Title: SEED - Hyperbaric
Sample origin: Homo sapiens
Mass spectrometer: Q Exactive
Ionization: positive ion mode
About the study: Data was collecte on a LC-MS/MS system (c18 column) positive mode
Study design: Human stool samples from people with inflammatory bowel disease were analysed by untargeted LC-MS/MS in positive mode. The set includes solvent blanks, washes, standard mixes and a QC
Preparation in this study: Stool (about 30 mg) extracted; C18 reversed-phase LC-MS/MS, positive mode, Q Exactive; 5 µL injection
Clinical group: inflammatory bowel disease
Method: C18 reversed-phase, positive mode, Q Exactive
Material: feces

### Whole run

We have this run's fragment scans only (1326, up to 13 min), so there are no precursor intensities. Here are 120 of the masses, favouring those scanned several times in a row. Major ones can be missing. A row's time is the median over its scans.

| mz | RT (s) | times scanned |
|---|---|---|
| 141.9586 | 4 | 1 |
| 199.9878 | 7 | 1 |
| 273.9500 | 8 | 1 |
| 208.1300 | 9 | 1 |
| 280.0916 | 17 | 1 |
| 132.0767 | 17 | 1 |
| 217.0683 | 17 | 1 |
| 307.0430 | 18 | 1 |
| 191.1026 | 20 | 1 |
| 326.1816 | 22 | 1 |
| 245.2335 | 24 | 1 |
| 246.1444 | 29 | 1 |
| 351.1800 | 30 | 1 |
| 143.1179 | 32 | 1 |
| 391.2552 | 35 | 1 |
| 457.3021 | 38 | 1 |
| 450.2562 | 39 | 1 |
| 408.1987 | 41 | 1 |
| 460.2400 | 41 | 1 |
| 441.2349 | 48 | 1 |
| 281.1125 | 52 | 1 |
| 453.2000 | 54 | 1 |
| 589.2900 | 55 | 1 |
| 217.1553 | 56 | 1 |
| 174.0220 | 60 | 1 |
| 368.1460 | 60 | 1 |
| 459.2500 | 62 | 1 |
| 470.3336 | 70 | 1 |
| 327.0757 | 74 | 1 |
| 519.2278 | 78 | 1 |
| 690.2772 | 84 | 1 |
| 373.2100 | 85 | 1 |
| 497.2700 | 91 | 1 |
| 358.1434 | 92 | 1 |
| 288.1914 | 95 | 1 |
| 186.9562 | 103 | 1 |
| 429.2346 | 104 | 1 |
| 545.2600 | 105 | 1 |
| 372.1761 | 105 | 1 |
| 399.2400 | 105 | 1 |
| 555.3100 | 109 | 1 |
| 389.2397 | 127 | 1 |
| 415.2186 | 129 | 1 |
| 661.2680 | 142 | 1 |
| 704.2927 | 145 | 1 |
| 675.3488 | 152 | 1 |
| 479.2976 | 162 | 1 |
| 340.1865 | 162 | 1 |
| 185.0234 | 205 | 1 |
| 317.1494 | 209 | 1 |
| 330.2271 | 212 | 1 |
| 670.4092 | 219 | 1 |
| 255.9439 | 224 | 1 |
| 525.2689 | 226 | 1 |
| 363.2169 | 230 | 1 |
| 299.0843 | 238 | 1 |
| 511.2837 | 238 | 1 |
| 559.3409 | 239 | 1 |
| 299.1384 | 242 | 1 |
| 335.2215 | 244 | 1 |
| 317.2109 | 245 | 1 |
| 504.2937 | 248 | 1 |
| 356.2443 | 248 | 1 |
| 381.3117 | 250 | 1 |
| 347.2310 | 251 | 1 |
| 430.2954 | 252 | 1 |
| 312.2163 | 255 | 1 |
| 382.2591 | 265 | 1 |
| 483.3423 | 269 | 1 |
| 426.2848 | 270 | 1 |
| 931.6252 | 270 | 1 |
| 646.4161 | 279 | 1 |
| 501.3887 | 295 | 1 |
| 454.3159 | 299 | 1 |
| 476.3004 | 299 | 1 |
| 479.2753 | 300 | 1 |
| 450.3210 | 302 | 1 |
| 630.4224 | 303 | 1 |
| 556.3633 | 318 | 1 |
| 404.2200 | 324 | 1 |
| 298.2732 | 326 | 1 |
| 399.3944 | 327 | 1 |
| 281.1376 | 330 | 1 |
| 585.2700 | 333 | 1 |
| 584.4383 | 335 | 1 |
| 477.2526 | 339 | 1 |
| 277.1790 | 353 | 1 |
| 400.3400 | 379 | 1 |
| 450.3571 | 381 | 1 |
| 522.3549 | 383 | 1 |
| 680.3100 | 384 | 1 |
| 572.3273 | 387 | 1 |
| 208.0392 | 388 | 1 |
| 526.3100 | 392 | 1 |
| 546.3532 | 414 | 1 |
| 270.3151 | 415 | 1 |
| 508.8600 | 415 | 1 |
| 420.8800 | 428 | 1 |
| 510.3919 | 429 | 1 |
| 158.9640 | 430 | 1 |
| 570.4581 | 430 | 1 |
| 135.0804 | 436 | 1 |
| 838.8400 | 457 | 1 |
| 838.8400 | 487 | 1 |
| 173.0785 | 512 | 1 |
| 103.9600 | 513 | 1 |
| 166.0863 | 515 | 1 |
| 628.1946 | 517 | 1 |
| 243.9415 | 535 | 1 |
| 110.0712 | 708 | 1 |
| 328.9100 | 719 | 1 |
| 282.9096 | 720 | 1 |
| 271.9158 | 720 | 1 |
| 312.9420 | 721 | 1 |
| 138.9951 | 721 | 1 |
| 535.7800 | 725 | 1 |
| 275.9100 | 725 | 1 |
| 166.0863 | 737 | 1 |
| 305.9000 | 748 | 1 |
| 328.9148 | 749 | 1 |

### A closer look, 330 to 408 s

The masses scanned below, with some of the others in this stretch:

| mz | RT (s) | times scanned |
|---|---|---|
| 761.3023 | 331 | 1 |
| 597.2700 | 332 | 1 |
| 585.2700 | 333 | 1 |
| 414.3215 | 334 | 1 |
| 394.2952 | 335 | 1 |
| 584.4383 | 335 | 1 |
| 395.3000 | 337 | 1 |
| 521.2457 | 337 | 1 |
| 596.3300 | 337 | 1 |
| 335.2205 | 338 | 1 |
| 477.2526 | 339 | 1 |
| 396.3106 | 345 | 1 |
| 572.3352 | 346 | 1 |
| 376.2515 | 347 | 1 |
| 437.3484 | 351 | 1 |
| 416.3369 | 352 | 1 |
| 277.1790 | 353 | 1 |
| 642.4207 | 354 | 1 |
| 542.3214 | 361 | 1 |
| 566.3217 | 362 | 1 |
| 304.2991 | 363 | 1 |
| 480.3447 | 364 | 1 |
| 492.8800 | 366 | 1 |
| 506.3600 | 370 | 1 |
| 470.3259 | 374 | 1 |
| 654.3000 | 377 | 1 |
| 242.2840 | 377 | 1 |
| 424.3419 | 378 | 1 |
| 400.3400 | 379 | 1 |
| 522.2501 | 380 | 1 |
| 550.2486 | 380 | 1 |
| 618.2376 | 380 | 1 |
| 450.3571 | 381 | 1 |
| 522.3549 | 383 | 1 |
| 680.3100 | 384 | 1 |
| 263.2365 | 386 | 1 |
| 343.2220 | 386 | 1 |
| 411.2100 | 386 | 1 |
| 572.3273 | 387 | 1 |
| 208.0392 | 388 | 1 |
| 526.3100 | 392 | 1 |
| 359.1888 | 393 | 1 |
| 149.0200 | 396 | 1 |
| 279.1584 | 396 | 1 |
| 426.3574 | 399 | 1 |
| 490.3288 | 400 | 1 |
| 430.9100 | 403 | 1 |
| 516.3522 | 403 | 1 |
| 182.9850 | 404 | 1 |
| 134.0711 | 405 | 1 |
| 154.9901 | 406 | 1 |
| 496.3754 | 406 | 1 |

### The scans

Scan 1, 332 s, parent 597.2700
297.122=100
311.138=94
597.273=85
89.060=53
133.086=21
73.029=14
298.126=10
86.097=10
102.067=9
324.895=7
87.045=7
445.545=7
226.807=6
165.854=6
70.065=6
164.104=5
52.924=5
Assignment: By mass alone: 133.086 C6H13O3+, 89.060 C4H9O2+, 87.045 C4H7O2+, 86.097 C5H12N+, 73.029 C3H5O2+. No formula scored well. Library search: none.

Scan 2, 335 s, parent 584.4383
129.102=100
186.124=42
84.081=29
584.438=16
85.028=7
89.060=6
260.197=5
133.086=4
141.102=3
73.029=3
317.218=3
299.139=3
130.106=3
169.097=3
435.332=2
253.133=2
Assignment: Fragments: 186.124 C8H16N3O2+, 129.102 C6H13N2O+, 84.081 C5H10N+. C30H58N5O6+; most likely C30H57N5O6 as [M+H]+. No structure assigned. (p = 0.90)

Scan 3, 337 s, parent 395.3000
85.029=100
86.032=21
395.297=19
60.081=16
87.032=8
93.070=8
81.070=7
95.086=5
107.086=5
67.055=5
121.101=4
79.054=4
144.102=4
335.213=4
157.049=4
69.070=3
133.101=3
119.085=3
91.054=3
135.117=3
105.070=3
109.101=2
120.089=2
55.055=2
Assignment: By mass alone: 95.086 C7H11+, 93.070 C7H9+, 85.029 C4H5O2+, 81.070 C6H9+, 60.081 C3H10N+. No formula scored well. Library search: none.

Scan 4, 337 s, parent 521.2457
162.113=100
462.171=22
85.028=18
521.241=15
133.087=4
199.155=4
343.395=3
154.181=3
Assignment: By mass alone: 162.113 C7H16NO3+, 85.028 C4H5O2+. Formula candidates: C21H37N4O11+, score 0.13. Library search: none.

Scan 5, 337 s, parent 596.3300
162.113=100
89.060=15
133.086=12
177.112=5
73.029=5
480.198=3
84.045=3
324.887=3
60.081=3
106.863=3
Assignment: By mass alone: 162.113 C7H16NO3+, 133.086 C6H13O3+, 89.060 C4H9O2+. No formula scored well. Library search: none.

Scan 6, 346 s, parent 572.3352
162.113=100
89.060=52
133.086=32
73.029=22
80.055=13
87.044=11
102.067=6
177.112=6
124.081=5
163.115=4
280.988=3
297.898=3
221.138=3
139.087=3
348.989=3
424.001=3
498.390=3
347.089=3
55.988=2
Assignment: By mass alone: 162.113 C7H16NO3+, 133.086 C6H13O3+, 89.060 C4H9O2+, 87.044 C4H7O2+, 73.029 C3H5O2+. No formula scored well. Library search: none.

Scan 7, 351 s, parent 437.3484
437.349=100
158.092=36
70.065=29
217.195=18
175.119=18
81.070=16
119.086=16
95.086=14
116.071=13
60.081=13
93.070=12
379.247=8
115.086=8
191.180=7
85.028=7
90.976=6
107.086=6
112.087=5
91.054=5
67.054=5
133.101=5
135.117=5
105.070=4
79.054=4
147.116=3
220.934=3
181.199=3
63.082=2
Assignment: Assigned product ions: 217.195 C16H25+, 175.119 C6H15N4O2+, 158.092 C6H12N3O2+, 70.065 C4H8N+. Likely the lipid FA 18:2 amide of arginine (C24H44N4O3, [M+H]+). (p = 0.77)

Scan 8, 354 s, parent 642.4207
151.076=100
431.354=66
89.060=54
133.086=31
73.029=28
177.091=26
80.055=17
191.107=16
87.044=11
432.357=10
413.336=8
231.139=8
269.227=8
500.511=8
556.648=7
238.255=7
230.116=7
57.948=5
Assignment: C34H60NO10+; most likely C34H56O10 as [M+NH4]+. No structure assigned. A better scan would help confirm this. (p = 0.91)

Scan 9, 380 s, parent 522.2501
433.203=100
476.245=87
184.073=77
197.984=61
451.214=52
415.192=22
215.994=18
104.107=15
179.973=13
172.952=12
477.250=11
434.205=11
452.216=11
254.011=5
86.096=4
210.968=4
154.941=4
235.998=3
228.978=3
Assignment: Precursor loses CH2O2 to 476.245. By mass alone: 104.107 C5H14NO+. No formula scored well. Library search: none.

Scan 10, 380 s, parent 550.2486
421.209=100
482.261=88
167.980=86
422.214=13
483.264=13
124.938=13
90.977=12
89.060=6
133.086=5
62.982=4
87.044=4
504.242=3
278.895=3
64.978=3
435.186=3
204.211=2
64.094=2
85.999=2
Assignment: By mass alone: 133.086 C6H13O3+, 89.060 C4H9O2+. No formula scored well. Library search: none.

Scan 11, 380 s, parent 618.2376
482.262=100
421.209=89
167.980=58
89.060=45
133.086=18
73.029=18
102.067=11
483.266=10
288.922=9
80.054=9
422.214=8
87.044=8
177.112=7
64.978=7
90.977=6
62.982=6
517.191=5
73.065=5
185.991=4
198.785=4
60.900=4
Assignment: Ion formula probably C26H45NNaO10S2+. The call may need more than this one scan. (p = 0.78)

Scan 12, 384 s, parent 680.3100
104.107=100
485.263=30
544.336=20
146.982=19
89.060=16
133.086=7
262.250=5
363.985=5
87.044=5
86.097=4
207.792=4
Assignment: By mass alone: 133.086 C6H13O3+, 104.107 C5H14NO+, 89.060 C4H9O2+. No formula scored well. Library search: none.

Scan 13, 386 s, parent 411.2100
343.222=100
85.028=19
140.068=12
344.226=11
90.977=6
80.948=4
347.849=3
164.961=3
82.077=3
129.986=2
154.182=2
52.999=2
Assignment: By mass alone: 85.028 C4H5O2+. Formula candidates: C18H32N2NaO7+, score 0.17. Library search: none.

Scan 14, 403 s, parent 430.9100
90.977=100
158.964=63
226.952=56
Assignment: Reads as salt cluster ion. (p = 0.80)

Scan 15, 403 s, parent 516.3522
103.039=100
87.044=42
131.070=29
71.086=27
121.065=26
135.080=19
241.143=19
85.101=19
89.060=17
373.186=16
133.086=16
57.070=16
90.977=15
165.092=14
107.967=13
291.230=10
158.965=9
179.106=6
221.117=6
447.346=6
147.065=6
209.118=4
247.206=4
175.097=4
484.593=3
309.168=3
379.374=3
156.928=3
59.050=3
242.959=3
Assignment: Peaks explained: 131.070 C6H11O3+, 103.039 C4H7O3+, 87.044 C4H7O2+. Tentatively CCCCCCCCCc1ccc(OCCOCCOCCOCCOCCOCC(=O)O)cc1 or a related isomer (C27H46O8, [M+NH4]+). (p = 0.51).
Candidates for C27H46O8 [M+NH4]+, with the chance of each:
- 34% CCCCCCCCCc1ccc(OCCOCCOCCOCCOCCOCC(=O)O)cc1
- 3% CCCCCCC(C)(C)c1ccc(OCCOCCOCCOCCOCCOCC(=O)O)cc1 (in silico)
- 63% not listed

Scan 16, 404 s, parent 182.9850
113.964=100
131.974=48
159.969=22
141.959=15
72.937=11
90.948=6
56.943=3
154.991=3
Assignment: Reads as inorganic or metal-containing ion. (p = 0.80)

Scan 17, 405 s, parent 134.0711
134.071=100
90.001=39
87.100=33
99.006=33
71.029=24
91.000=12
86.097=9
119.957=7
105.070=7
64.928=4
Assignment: Ion formula probably C7H8N3+. May be an in-source fragment.

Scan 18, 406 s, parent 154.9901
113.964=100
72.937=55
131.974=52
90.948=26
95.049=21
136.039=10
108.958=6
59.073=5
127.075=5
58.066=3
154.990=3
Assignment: Reads as inorganic or metal-containing ion. (p = 0.80)

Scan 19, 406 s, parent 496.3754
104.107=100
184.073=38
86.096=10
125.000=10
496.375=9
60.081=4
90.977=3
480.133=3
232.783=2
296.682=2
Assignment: Assigned product ions: 184.073 C5H15NO4P+, 104.107 C5H14NO+, 86.096 C5H12N+. Likely the lipid LPC O-17:0 (C25H54NO6P, [M+H]+). (p = 0.80)

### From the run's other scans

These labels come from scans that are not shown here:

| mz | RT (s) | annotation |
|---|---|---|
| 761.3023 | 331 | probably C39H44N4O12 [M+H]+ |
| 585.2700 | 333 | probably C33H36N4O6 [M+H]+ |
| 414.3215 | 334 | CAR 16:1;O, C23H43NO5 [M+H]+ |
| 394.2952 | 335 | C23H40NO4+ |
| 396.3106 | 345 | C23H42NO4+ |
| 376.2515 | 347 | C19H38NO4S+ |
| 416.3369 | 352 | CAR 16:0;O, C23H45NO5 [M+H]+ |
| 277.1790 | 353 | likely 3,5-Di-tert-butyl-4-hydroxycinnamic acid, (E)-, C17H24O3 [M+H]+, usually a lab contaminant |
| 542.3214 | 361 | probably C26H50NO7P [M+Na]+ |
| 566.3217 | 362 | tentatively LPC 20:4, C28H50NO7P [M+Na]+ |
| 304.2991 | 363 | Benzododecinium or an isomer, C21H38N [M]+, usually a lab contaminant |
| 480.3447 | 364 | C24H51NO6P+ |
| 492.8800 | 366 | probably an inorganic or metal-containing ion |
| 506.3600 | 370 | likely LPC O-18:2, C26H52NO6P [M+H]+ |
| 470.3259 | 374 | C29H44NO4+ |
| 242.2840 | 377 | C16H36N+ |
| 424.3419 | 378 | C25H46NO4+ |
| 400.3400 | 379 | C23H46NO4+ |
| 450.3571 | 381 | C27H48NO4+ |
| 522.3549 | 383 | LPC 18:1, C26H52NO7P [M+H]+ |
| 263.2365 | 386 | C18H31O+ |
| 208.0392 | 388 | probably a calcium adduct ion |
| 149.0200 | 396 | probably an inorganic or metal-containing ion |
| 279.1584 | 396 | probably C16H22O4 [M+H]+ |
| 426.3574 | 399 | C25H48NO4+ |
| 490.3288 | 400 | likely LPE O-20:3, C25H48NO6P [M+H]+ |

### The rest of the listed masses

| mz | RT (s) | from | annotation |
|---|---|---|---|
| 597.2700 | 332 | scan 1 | unknown |
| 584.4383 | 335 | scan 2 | probably C30H57N5O6 [M+H]+ |
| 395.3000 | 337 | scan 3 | unknown |
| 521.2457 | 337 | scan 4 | unknown |
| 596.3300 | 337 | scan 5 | unknown |
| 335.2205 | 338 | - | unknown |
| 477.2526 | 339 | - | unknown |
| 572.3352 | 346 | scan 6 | unknown |
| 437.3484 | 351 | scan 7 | likely FA 18:2 amide of arginine, C24H44N4O3 [M+H]+ |
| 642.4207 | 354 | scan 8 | probably C34H56O10 [M+NH4]+ |
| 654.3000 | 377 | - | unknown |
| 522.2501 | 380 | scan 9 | unknown |
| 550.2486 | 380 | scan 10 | unknown |
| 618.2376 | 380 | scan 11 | tentatively C26H45NNaO10S2+ |
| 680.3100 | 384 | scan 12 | unknown |
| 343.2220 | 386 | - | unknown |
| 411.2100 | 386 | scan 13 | unknown |
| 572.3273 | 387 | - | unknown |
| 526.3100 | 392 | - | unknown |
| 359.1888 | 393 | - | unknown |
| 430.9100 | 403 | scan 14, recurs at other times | probably a salt cluster ion (perhaps background, or a peak's tail) |
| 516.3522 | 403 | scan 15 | tentatively CCCCCCCCCc1ccc(OCCOCCOCCOCCOCCOCC(=O)O)cc1 or an isomer, C27H46O8 [M+NH4]+, usually a lab contaminant |
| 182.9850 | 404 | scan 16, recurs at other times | probably an inorganic or metal-containing ion (perhaps background, or a peak's tail) |
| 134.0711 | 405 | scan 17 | tentatively C7H8N3+ |
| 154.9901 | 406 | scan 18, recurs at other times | probably an inorganic or metal-containing ion (perhaps background, or a peak's tail) |
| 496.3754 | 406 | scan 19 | likely LPC O-17:0, C25H54NO6P [M+H]+ |